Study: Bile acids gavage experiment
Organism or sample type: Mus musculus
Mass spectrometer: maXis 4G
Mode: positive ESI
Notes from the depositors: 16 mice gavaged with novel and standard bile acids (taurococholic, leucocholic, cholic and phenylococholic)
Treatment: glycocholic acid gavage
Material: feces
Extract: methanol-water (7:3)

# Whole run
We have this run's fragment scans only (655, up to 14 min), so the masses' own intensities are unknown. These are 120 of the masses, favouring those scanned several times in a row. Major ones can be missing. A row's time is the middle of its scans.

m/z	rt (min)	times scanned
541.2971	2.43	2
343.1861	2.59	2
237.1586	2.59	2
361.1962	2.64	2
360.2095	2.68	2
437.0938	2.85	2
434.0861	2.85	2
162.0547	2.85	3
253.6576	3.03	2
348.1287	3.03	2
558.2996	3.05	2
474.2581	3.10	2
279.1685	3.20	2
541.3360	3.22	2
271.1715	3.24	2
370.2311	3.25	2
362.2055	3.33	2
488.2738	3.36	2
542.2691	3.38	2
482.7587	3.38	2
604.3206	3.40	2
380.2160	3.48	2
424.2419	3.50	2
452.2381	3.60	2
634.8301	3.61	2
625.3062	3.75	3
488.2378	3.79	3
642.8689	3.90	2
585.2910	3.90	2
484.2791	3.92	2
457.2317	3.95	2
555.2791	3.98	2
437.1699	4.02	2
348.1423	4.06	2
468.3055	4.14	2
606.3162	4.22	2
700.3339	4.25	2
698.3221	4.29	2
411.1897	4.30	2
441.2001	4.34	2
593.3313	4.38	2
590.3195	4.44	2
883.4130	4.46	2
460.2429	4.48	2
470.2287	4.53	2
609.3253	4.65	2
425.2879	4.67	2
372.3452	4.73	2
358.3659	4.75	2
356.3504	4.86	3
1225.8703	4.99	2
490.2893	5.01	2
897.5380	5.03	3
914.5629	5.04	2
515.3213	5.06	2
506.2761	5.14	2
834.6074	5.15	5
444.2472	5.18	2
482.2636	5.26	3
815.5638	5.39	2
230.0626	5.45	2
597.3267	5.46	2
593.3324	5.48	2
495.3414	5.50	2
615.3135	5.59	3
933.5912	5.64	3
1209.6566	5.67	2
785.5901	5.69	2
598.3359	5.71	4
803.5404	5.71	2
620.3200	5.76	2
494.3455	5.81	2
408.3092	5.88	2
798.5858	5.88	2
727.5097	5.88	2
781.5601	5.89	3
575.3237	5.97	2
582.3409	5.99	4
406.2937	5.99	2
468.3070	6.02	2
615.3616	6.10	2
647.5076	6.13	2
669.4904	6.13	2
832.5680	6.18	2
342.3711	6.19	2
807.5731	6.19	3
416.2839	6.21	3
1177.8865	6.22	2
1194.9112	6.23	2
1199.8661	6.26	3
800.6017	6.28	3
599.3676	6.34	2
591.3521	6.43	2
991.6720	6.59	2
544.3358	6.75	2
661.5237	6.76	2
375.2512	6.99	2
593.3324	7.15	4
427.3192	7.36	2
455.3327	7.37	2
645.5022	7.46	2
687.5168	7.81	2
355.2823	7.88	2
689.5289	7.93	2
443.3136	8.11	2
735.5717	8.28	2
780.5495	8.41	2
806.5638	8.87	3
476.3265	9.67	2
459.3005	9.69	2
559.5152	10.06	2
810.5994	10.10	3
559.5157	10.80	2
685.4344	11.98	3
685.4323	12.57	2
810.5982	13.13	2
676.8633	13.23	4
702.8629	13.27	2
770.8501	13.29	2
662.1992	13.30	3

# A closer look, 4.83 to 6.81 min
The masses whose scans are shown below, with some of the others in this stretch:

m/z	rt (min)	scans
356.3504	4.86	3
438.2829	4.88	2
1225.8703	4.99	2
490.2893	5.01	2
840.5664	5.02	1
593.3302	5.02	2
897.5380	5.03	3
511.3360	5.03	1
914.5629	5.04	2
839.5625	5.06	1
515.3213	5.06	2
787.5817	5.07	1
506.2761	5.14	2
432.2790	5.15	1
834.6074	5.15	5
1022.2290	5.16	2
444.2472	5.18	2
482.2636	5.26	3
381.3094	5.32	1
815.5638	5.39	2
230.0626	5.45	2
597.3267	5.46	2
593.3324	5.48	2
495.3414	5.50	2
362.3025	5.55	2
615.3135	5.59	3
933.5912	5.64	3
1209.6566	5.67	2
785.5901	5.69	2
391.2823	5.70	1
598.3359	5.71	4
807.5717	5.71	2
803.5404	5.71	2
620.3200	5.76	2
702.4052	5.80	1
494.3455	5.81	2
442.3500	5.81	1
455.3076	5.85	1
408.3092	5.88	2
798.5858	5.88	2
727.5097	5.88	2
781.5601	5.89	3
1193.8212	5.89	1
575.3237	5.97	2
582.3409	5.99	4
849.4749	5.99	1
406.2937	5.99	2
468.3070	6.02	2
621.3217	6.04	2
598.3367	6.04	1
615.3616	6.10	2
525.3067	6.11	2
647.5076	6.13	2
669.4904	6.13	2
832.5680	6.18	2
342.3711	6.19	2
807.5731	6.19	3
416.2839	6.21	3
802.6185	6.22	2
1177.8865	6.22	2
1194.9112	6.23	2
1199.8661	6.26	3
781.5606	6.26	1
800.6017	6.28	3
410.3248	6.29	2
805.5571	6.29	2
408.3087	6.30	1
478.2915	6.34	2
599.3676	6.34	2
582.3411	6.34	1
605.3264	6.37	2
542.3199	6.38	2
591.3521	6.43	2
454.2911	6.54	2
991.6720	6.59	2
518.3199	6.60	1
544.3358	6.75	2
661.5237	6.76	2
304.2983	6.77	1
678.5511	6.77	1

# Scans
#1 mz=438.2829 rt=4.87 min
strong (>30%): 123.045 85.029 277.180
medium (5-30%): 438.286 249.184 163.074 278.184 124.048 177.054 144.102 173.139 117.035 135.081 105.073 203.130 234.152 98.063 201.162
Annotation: Lipid: CAR 17:4;O2 (C24H39NO6, [M+H]+). Only the carbons, unsaturation and extra oxygens of the chain are known.
Peak formulas, by exact mass:
85.029 C4H5O2+
117.035 C8H5O+
123.045 C7H7O2+
135.081 C9H11O+
144.102 C7H14NO2+
249.184 C16H25O2+ (C8H15NO4 lost)
277.180 C17H25O3+ (C7H15NO3 lost)
438.286 precursor

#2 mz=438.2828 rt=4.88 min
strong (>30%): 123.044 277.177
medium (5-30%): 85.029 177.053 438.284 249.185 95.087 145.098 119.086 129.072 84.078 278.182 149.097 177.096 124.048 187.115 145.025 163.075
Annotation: Ion formula probably C24H40NO6+.
Peak formulas, by exact mass:
85.029 C4H5O2+
119.086 C9H11+
123.044 C7H7O2+
149.097 C10H13O+
163.075 C10H11O2+
249.185 C16H25O2+ (C8H15NO4 lost)
438.284 precursor

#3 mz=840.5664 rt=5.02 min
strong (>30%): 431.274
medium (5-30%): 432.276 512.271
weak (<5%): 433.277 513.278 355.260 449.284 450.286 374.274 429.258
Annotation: Ion formula C48H80NaO10+; adduct and structure open. The selected precursor is its M+1 isotope peak.

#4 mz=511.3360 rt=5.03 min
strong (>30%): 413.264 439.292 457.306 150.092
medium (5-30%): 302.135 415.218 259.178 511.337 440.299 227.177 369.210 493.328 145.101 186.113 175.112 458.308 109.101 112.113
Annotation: C27H47N2O7+; most likely C27H46N2O7 as [M+H]+. No structure assigned. This scan alone may not settle the call.
Peak formulas, by exact mass:
109.101 C8H13+
112.113 C7H14N+
145.101 C11H13+
150.092 C9H12NO+
175.112 C12H15O+
186.113 C9H16NO3+
227.177 C12H23N2O2+
302.135 C14H22O7+•
413.264 C21H37N2O6+ (C6H10O lost)
439.292 C24H41NO6+•
440.299 C24H42NO6+ (C3H5NO lost)
457.306 C27H41N2O4+ (3 H2O lost)
493.328 C27H45N2O6+ (H2O lost)
511.337 precursor

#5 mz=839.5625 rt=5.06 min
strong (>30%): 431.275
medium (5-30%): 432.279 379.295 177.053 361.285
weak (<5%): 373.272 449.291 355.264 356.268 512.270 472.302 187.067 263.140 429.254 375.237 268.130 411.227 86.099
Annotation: Ion formula C48H80NaO10+; adduct and structure open. This scan alone may not settle the call.
Peak formulas, by exact mass:
177.053 C8H10NaO3+
355.264 C24H35O2+

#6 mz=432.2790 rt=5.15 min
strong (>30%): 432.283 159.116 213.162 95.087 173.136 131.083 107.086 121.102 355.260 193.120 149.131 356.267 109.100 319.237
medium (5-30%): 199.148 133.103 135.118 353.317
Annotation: Fragments with one fitting formula: 135.118 C10H15+, 121.102 C9H13+, 107.086 C8H11+, 95.087 C7H11+. No formula scored well. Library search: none.

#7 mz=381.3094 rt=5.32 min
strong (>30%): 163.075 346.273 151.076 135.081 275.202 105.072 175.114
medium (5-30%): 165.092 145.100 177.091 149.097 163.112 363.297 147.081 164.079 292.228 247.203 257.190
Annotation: Ion formula probably C22H41N2O3+.
Peak formulas, by exact mass:
135.081 C9H11O+
147.081 C10H11O+
149.097 C10H13O+
151.076 C9H11O2+
163.075 C10H11O2+
163.112 C11H15O+
165.092 C10H13O2+
177.091 C11H13O2+
247.203 C12H27N2O3+ (C10H14 lost)
292.228 C18H30NO2+ (C4H11NO lost)
346.273 C22H36NO2+ (H2O + NH3 lost)

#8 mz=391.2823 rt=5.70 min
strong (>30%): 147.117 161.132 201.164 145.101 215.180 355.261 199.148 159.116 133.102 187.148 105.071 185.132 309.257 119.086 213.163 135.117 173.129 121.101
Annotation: Ion formula C24H39O4+; adduct and structure open. Likely class: Steroids and steroid derivatives.
Peak formulas, by exact mass:
119.086 C9H11+
121.101 C9H13+
133.102 C10H13+
135.117 C10H15+
145.101 C11H13+
147.117 C11H15+
159.116 C12H15+
161.132 C12H17+
185.132 C14H17+
187.148 C14H19+
199.148 C15H19+ (C9H20O4 lost)
201.164 C15H21+ (C9H18O4 lost)
213.163 C16H21+ (C8H18O4 lost)
215.180 C16H23+ (C8H16O4 lost)
309.257 C23H33+

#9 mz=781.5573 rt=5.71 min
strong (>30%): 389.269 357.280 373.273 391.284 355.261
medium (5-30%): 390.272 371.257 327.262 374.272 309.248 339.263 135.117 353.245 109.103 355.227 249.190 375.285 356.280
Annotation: Ion formula C48H77O8+; adduct and structure open. This scan alone may not settle the call.
Peak formulas, by exact mass:
135.117 C10H15+
355.227 C23H31O3+
357.280 C24H37O2+
371.257 C24H35O3+
373.273 C24H37O3+
389.269 C24H37O4+
391.284 C24H39O4+

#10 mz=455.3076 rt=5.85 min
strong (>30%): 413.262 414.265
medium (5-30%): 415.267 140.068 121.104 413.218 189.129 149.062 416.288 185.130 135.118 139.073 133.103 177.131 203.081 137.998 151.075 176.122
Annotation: Precursor loses C3H6 to 413.262. Fragments with one fitting formula: 135.118 C10H15+. No formula scored well. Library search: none.

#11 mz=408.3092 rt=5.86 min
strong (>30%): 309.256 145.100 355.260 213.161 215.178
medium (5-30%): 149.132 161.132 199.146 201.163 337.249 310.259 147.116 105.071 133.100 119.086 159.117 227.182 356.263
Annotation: [M+NH4]+ of C24H38O4; best candidate, uncertain: 12-Ketolithocholic acid, CC(CCC(=O)O)C1CCC2C3CCC4CC(O)CCC4(C)C3CC(=O)C12C.

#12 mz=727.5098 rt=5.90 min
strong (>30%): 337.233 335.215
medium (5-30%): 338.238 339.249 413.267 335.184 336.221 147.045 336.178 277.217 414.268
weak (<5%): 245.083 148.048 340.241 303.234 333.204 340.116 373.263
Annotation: Ion formula probably C42H72NaO8+.
Peak formulas, by exact mass:
147.045 C9H7O2+
277.217 C18H29O2+
337.233 C18H34NaO4+

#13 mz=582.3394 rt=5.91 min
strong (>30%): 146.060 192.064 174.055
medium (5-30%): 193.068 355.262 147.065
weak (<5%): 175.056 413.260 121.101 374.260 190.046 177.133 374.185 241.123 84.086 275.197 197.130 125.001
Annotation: C34H48NO7+; most likely C34H47NO7 as [M+H]+. No structure assigned. Likely class: Steroids and steroid derivatives.
Structure candidates for C34H47NO7 [M+H]+, most likely first:
CC(CCC(=O)O)C1CCC2C3C(O)CC4CC(OC(=O)CC5C(=O)Nc6ccccc65)CCC4(C)C3CC(O)C12C (in silico) 17%
not listed 83%
Peak formulas, by exact mass:
146.060 C9H8NO+
174.055 C10H8NO2+
355.262 C24H35O2+

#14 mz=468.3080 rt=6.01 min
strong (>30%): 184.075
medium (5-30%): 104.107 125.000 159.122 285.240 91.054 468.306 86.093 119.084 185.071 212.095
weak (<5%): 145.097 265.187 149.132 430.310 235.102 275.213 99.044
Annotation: LPC 14:0, C22H46NO7P, [M+H]+; lysophosphatidylcholine by its class-specific fragments. The spectrum gives chain length, not branching or attachment site.
Peak formulas, by exact mass:
91.054 C7H7+
104.107 C5H14NO+
125.000 C2H6O4P+
149.132 C11H17+
468.306 precursor

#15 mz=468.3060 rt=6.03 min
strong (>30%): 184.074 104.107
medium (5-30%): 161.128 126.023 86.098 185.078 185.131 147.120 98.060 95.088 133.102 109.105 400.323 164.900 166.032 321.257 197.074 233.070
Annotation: LPC 14:0, C22H46NO7P, [M+H]+; lysophosphatidylcholine by its class-specific fragments.
Peak formulas, by exact mass:
86.098 C5H12N+
98.060 C5H8NO+
104.107 C5H14NO+
133.102 C10H13+
184.074 C5H15NO4P+
321.257 C17H38O3P+ (C5H9NO4 lost)

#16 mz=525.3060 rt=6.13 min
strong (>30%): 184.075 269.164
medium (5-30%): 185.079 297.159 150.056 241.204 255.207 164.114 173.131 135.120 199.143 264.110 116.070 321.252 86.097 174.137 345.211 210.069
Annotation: Fragments with one fitting formula: 116.070 C5H10NO2+, 86.097 C5H12N+. No formula scored well. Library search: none.

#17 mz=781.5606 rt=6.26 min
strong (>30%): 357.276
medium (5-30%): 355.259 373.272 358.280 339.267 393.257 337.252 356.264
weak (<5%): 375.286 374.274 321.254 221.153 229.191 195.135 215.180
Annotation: Ion formula probably C48H77O8+. This ion alone may not settle the call.

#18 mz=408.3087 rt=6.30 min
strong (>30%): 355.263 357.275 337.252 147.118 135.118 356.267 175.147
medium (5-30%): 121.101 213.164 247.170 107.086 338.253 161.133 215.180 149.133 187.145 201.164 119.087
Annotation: Tentatively 7alpha-hydroxy-3-oxo-5beta-cholan-24-oate, CC(CCC(=O)O)C1CCC2C3C(O)CC4CC(=O)CCC4(C)C3CCC12C or a related isomer (C24H38O4, [M+NH4]+). Likely class: Steroids and steroid derivatives.
Structure candidates for C24H38O4 [M+NH4]+, most likely first:
7alpha-hydroxy-3-oxo-5beta-cholan-24-oate, CC(CCC(=O)O)C1CCC2C3C(O)CC4CC(=O)CCC4(C)C3CCC12C 39%
12alpha-hydroxy-3-oxo-5beta-cholan-24-oate, CC(CCC(=O)O)C1CCC2C3CCC4CC(=O)CCC4(C)C3CC(O)C12C 24%
3beta-Hydroxy-11-oxo-5beta-cholan-24-oic Acid, CC(CCC(=O)O)C1CCC2C3CCC4CC(O)CCC4(C)C3C(=O)CC12C 6%
CC(CCC(=O)O)C1CCC2C3CC(=O)C4CC(O)CCC4(C)C3CCC12C 5%
not listed 26%
Peak formulas, by exact mass:
107.086 C8H11+
121.101 C9H13+
147.118 C11H15+
149.133 C11H17+
161.133 C12H17+
201.164 C15H21+
213.164 C16H21+
215.180 C16H23+ (C8H19NO4 lost)
247.170 C16H23O2+ (C8H19NO2 lost)
337.252 C24H33O+
355.263 C24H35O2+ (2 H2O + NH3 lost)

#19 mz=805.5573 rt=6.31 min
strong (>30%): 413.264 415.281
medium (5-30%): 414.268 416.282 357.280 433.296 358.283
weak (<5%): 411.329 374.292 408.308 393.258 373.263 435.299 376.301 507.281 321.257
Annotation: Tentatively CC(CCC(=O)O)C1CCC2C3C(O)CC4CC(OC(=O)CCC(C)C5CCC6C7C(O)CC8CC(O)CCC8(C)C7CC(O)C56C)CCC4(C)C3CCC12C or a related isomer (C48H78O8, [M+Na]+). This ion alone may not settle the call.
Peak formulas, by exact mass:
357.280 C24H37O2+
413.264 C24H38NaO4+
415.281 C24H40NaO4+

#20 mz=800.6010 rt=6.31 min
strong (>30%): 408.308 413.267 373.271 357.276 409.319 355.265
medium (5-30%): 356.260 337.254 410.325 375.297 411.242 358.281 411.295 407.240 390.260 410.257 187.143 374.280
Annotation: Comes out with scan 19, and together they fit one molecule, C48H78O8, as [M+Na]+ there and [M+NH4]+ here. The ion is then C48H82NO8+.
Peak formulas, by exact mass:
337.254 C24H33O+
355.265 C24H35O2+
356.260 C23H34NO2+
407.240 C30H31O+
409.319 C21H45O7+
410.257 C22H36NO6+
411.242 C25H33NO4+•
411.295 C20H43O8+
413.267 C26H37O4+

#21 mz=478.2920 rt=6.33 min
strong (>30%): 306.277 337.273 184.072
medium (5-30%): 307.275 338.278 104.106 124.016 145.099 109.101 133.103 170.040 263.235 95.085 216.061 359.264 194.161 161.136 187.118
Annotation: Ion formula C23H45NO7P+; adduct and structure open. This scan alone may not settle the call.

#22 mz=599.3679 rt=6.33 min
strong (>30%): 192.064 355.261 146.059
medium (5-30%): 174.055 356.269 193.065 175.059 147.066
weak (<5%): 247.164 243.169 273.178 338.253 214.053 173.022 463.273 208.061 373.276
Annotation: C34H51N2O7+; most likely C34H47NO7 as [M+NH4]+. No structure assigned. Likely class: Steroids and steroid derivatives.
Structure candidates for C34H47NO7 [M+NH4]+, most likely first:
CC(CCC(=O)O)C1CCC2C3C(O)CC4CC(OC(=O)CC5C(=O)Nc6ccccc65)CCC4(C)C3CC(O)C12C (in silico) 15%
not listed 85%
Peak formulas, by exact mass:
147.066 C6H11O4+
174.055 C10H8NO2+
355.261 C19H35N2O4+

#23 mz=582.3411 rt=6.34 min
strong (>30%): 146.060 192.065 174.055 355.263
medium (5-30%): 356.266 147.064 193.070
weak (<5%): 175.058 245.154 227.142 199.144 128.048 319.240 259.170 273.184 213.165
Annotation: Comes out with scan 22, and the two masses fit one molecule, C34H47NO7, as [M+NH4]+ there and [M+H]+ here. That would make the ion C34H48NO7+.
Structure candidates for C34H47NO7 [M+H]+, most likely first:
CC(CCC(=O)O)C1CCC2C3C(O)CC4CC(OC(=O)CC5C(=O)Nc6ccccc65)CCC4(C)C3CC(O)C12C (in silico) 17%
not listed 83%
Peak formulas, by exact mass:
146.060 C9H8NO+
174.055 C10H8NO2+
192.065 C10H10NO3+
355.263 C24H35O2+

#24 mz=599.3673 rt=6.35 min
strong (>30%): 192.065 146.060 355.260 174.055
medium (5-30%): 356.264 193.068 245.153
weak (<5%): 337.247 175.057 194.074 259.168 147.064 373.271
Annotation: C34H51N2O7+; most likely C34H47NO7 as [M+NH4]+. No structure assigned. Likely class: Steroids and steroid derivatives.
Structure candidates for C34H47NO7 [M+NH4]+, most likely first:
CC(CCC(=O)O)C1CCC2C3C(O)CC4CC(OC(=O)CC5C(=O)Nc6ccccc65)CCC4(C)C3CC(O)C12C (in silico) 15%
not listed 85%
Peak formulas, by exact mass:
146.060 C9H8NO+
174.055 C10H8NO2+
192.065 C10H10NO3+
245.153 C16H21O2+
355.260 C19H35N2O4+

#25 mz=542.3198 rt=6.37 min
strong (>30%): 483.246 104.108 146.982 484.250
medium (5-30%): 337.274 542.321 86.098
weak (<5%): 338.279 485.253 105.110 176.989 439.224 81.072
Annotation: C26H50NNaO7P+; most likely C26H50NO7P as [M+Na]+. No structure assigned. Likely class: Glycerophospholipids.
Peak formulas, by exact mass:
104.108 C5H14NO+
146.982 C2H5NaO4P+
483.246 C23H41NaO7P+ (C3H9N lost)
542.321 precursor

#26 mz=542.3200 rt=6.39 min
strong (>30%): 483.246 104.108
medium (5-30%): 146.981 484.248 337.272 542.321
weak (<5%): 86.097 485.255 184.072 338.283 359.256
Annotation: C26H50NNaO7P+; most likely C26H50NO7P as [M+Na]+. No structure assigned. Likely class: Glycerophospholipids.
Peak formulas, by exact mass:
86.097 C5H12N+
104.108 C5H14NO+
146.981 C2H5NaO4P+
483.246 C23H41NaO7P+ (C3H9N lost)
542.321 precursor

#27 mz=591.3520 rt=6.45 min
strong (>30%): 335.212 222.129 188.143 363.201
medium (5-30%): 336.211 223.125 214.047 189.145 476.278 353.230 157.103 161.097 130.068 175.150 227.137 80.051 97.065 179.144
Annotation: Ion formula probably C34H47N4O5+.
Peak formulas, by exact mass:
97.065 C6H9O+
157.103 C12H13+
161.097 C11H13O+
175.150 C13H19+
179.144 C12H19O+
188.143 C13H18N+
214.047 C7H8N3O5+
222.129 C16H16N+
227.137 C6H19N4O5+
335.212 C22H27N2O+
336.211 C23H28O2+•
476.278 C30H38NO4+ (C4H9N3O lost)

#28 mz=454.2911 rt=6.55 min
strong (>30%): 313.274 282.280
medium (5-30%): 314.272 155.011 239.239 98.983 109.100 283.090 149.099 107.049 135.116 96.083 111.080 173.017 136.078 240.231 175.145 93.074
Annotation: LPE 16:0, C21H44NO7P, [M+H]+; lysophosphatidylethanolamine by its class-specific fragments. The spectrum gives chain length, not branching or attachment site.
Peak formulas, by exact mass:
107.049 C7H7O+
111.080 C7H11O+
135.116 C10H15+
155.011 C3H8O5P+
282.280 C18H36NO+ (C3H9O6P lost)
313.274 C19H37O3+ (C2H8NO4P lost)

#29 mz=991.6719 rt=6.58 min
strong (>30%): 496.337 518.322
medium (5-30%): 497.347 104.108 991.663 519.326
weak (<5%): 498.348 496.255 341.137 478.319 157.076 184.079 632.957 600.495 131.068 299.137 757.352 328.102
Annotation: Ion formula C48H101N2O14P2+; adduct and structure open. Likely class: Glycerophospholipids.
Peak formulas, by exact mass:
104.108 C5H14NO+
991.663 precursor

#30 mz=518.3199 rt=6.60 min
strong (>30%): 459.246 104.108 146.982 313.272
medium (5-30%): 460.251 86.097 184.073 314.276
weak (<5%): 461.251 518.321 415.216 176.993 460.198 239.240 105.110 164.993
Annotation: Tentative: LPC 16:0 (C24H50NO7P, [M+Na]+). (lysophosphatidylcholine).
Peak formulas, by exact mass:
86.097 C5H12N+
104.108 C5H14NO+
146.982 C2H5NaO4P+
176.993 C3H7NaO5P+
459.246 C21H41NaO7P+ (C3H9N lost)
518.321 precursor

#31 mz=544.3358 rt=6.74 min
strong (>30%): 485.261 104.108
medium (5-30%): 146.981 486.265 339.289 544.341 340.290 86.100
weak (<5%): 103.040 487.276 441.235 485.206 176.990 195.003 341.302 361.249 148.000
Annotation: Ion formula C26H52NNaO7P+; adduct and structure open.

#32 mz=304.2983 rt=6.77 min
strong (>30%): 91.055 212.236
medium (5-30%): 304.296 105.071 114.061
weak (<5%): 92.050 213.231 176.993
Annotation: [M]+ of C21H38N: Benzododecinium, CCCCCCCCCCCC[N+](C)(C)Cc1ccccc1, or an isomer much like it.
Peak formulas, by exact mass:
91.055 C7H7+
92.050 C6H6N+
105.071 C8H9+ (C13H29N lost)
212.236 C14H30N+ (C7H8 lost)

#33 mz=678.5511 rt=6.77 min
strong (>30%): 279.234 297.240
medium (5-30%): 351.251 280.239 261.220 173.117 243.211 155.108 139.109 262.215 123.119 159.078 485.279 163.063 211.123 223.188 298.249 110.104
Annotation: Fragments with one fitting formula: 155.108 C9H15O2+. No formula scored well. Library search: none.

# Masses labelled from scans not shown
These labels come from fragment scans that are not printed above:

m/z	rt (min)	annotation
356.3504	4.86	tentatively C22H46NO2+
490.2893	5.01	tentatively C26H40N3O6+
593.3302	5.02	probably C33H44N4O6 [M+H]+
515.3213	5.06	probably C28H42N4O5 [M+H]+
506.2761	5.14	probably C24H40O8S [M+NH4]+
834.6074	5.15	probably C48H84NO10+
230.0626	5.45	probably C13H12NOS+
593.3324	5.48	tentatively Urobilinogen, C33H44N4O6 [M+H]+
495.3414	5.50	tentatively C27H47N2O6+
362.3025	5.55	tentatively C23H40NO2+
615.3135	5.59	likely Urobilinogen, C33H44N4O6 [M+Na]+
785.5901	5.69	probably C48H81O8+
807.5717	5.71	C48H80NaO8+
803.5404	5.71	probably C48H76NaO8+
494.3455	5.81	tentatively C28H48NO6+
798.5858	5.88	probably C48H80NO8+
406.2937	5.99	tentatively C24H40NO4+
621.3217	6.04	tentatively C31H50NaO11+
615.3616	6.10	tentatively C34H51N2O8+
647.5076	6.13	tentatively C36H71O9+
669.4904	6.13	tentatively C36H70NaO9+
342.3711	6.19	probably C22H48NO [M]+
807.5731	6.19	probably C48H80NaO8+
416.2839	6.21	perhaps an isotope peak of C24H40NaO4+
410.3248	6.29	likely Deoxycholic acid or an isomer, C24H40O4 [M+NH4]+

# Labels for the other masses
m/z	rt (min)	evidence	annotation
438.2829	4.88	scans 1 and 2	CAR 17:4;O2, C24H39NO6 [M+H]+
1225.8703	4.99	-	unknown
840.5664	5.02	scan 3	perhaps an isotope peak of C48H80NaO10+
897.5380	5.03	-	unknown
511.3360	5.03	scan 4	probably C27H46N2O7 [M+H]+
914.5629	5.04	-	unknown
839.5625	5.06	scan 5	probably C48H80NaO10+
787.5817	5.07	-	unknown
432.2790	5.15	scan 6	unknown
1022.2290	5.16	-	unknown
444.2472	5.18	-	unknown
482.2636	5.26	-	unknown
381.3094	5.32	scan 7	tentatively C22H41N2O3+
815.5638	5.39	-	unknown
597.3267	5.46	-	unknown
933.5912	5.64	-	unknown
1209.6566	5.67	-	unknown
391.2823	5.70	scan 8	C24H39O4+
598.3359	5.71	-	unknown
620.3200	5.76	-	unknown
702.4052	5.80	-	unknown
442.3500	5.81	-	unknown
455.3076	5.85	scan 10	unknown
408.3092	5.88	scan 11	tentatively 12-Ketolithocholic acid, C24H38O4 [M+NH4]+
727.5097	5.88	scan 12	tentatively C42H72NaO8+
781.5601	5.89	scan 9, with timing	probably [2M+H]+ of the molecule that gives 408.3092 (tentatively 12-Ketolithocholic acid)
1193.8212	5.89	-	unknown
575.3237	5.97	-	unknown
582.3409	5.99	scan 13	probably C34H47NO7 [M+H]+
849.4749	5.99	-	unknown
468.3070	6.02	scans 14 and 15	LPC 14:0, C22H46NO7P [M+H]+
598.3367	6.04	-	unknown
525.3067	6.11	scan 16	unknown
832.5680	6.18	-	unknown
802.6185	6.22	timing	probably [2M+NH4]+ of the molecule that gives 410.3248 (likely Deoxycholic acid or an isomer)
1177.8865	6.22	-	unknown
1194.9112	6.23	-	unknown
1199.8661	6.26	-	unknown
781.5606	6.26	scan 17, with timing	probably [2M+H]+ of the molecule that gives 408.3087 (tentatively 7alpha-hydroxy-3-oxo-5beta-cholan-24-oate or an isomer)
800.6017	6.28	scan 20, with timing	probably [M+NH4]+ of the molecule that gives 805.5571 (C48H78O8)
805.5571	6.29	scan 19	tentatively CC(CCC(=O)O)C1CCC2C3C(O)CC4CC(OC(=O)CCC(C)C5CCC6C7C(O)CC8CC(O)CCC8(C)C7CC(O)C56C)CCC4(C)C3CCC12C or an isomer, C48H78O8 [M+Na]+
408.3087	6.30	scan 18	tentatively 7alpha-hydroxy-3-oxo-5beta-cholan-24-oate or an isomer, C24H38O4 [M+NH4]+
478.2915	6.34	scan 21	probably C23H45NO7P+
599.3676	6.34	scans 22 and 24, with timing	probably [M+NH4]+ of the molecule that gives 582.3411 (C34H47NO7)
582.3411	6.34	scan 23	probably C34H47NO7 [M+H]+
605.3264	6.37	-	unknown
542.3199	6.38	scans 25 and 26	probably C26H50NO7P [M+Na]+
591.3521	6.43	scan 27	tentatively C34H47N4O5+
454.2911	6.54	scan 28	LPE 16:0, C21H44NO7P [M+H]+
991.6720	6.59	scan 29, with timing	probably [2M+H]+ of the molecule that gives 518.3199 (tentatively LPC 16:0 or an isomer)
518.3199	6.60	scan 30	tentatively LPC 16:0 or an isomer, C24H50NO7P [M+Na]+
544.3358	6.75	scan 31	probably C26H52NNaO7P+
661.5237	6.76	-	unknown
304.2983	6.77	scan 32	Benzododecinium or an isomer, C21H38N [M]+, usually a lab contaminant
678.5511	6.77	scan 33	unknown

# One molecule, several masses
- At 5.88 min, 2 masses probably come from one molecule, tentatively 12-Ketolithocholic acid (C24H38O4): 408.3092 [M+NH4]+ and 781.5601 [2M+H]+.
- At 6.29 min, 2 masses probably come from one molecule, likely Deoxycholic acid or an isomer (C24H40O4): 410.3248 [M+NH4]+ and 802.6185 [2M+NH4]+.
- At 6.29 min, 2 masses probably come from one molecule, tentatively CC(CCC(=O)O)C1CCC2C3C(O)CC4CC(OC(=O)CCC(C)C5CCC6C7C(O)CC8CC(O)CCC8(C)C7CC(O)C56C)CCC4(C)C3CCC12C or an isomer (C48H78O8): 805.5571 [M+Na]+ and 800.6017 [M+NH4]+.
- At 6.30 min, 2 masses probably come from one molecule, tentatively 7alpha-hydroxy-3-oxo-5beta-cholan-24-oate or an isomer (C24H38O4): 408.3087 [M+NH4]+ and 781.5606 [2M+H]+.
- At 6.34 min, 2 masses probably come from one molecule, C34H47NO7: 582.3411 [M+H]+ and 599.3676 [M+NH4]+.
- At 6.60 min, 2 masses probably come from one molecule, tentatively LPC 16:0 or an isomer (C24H50NO7P): 518.3199 [M+Na]+ and 991.6720 [2M+H]+.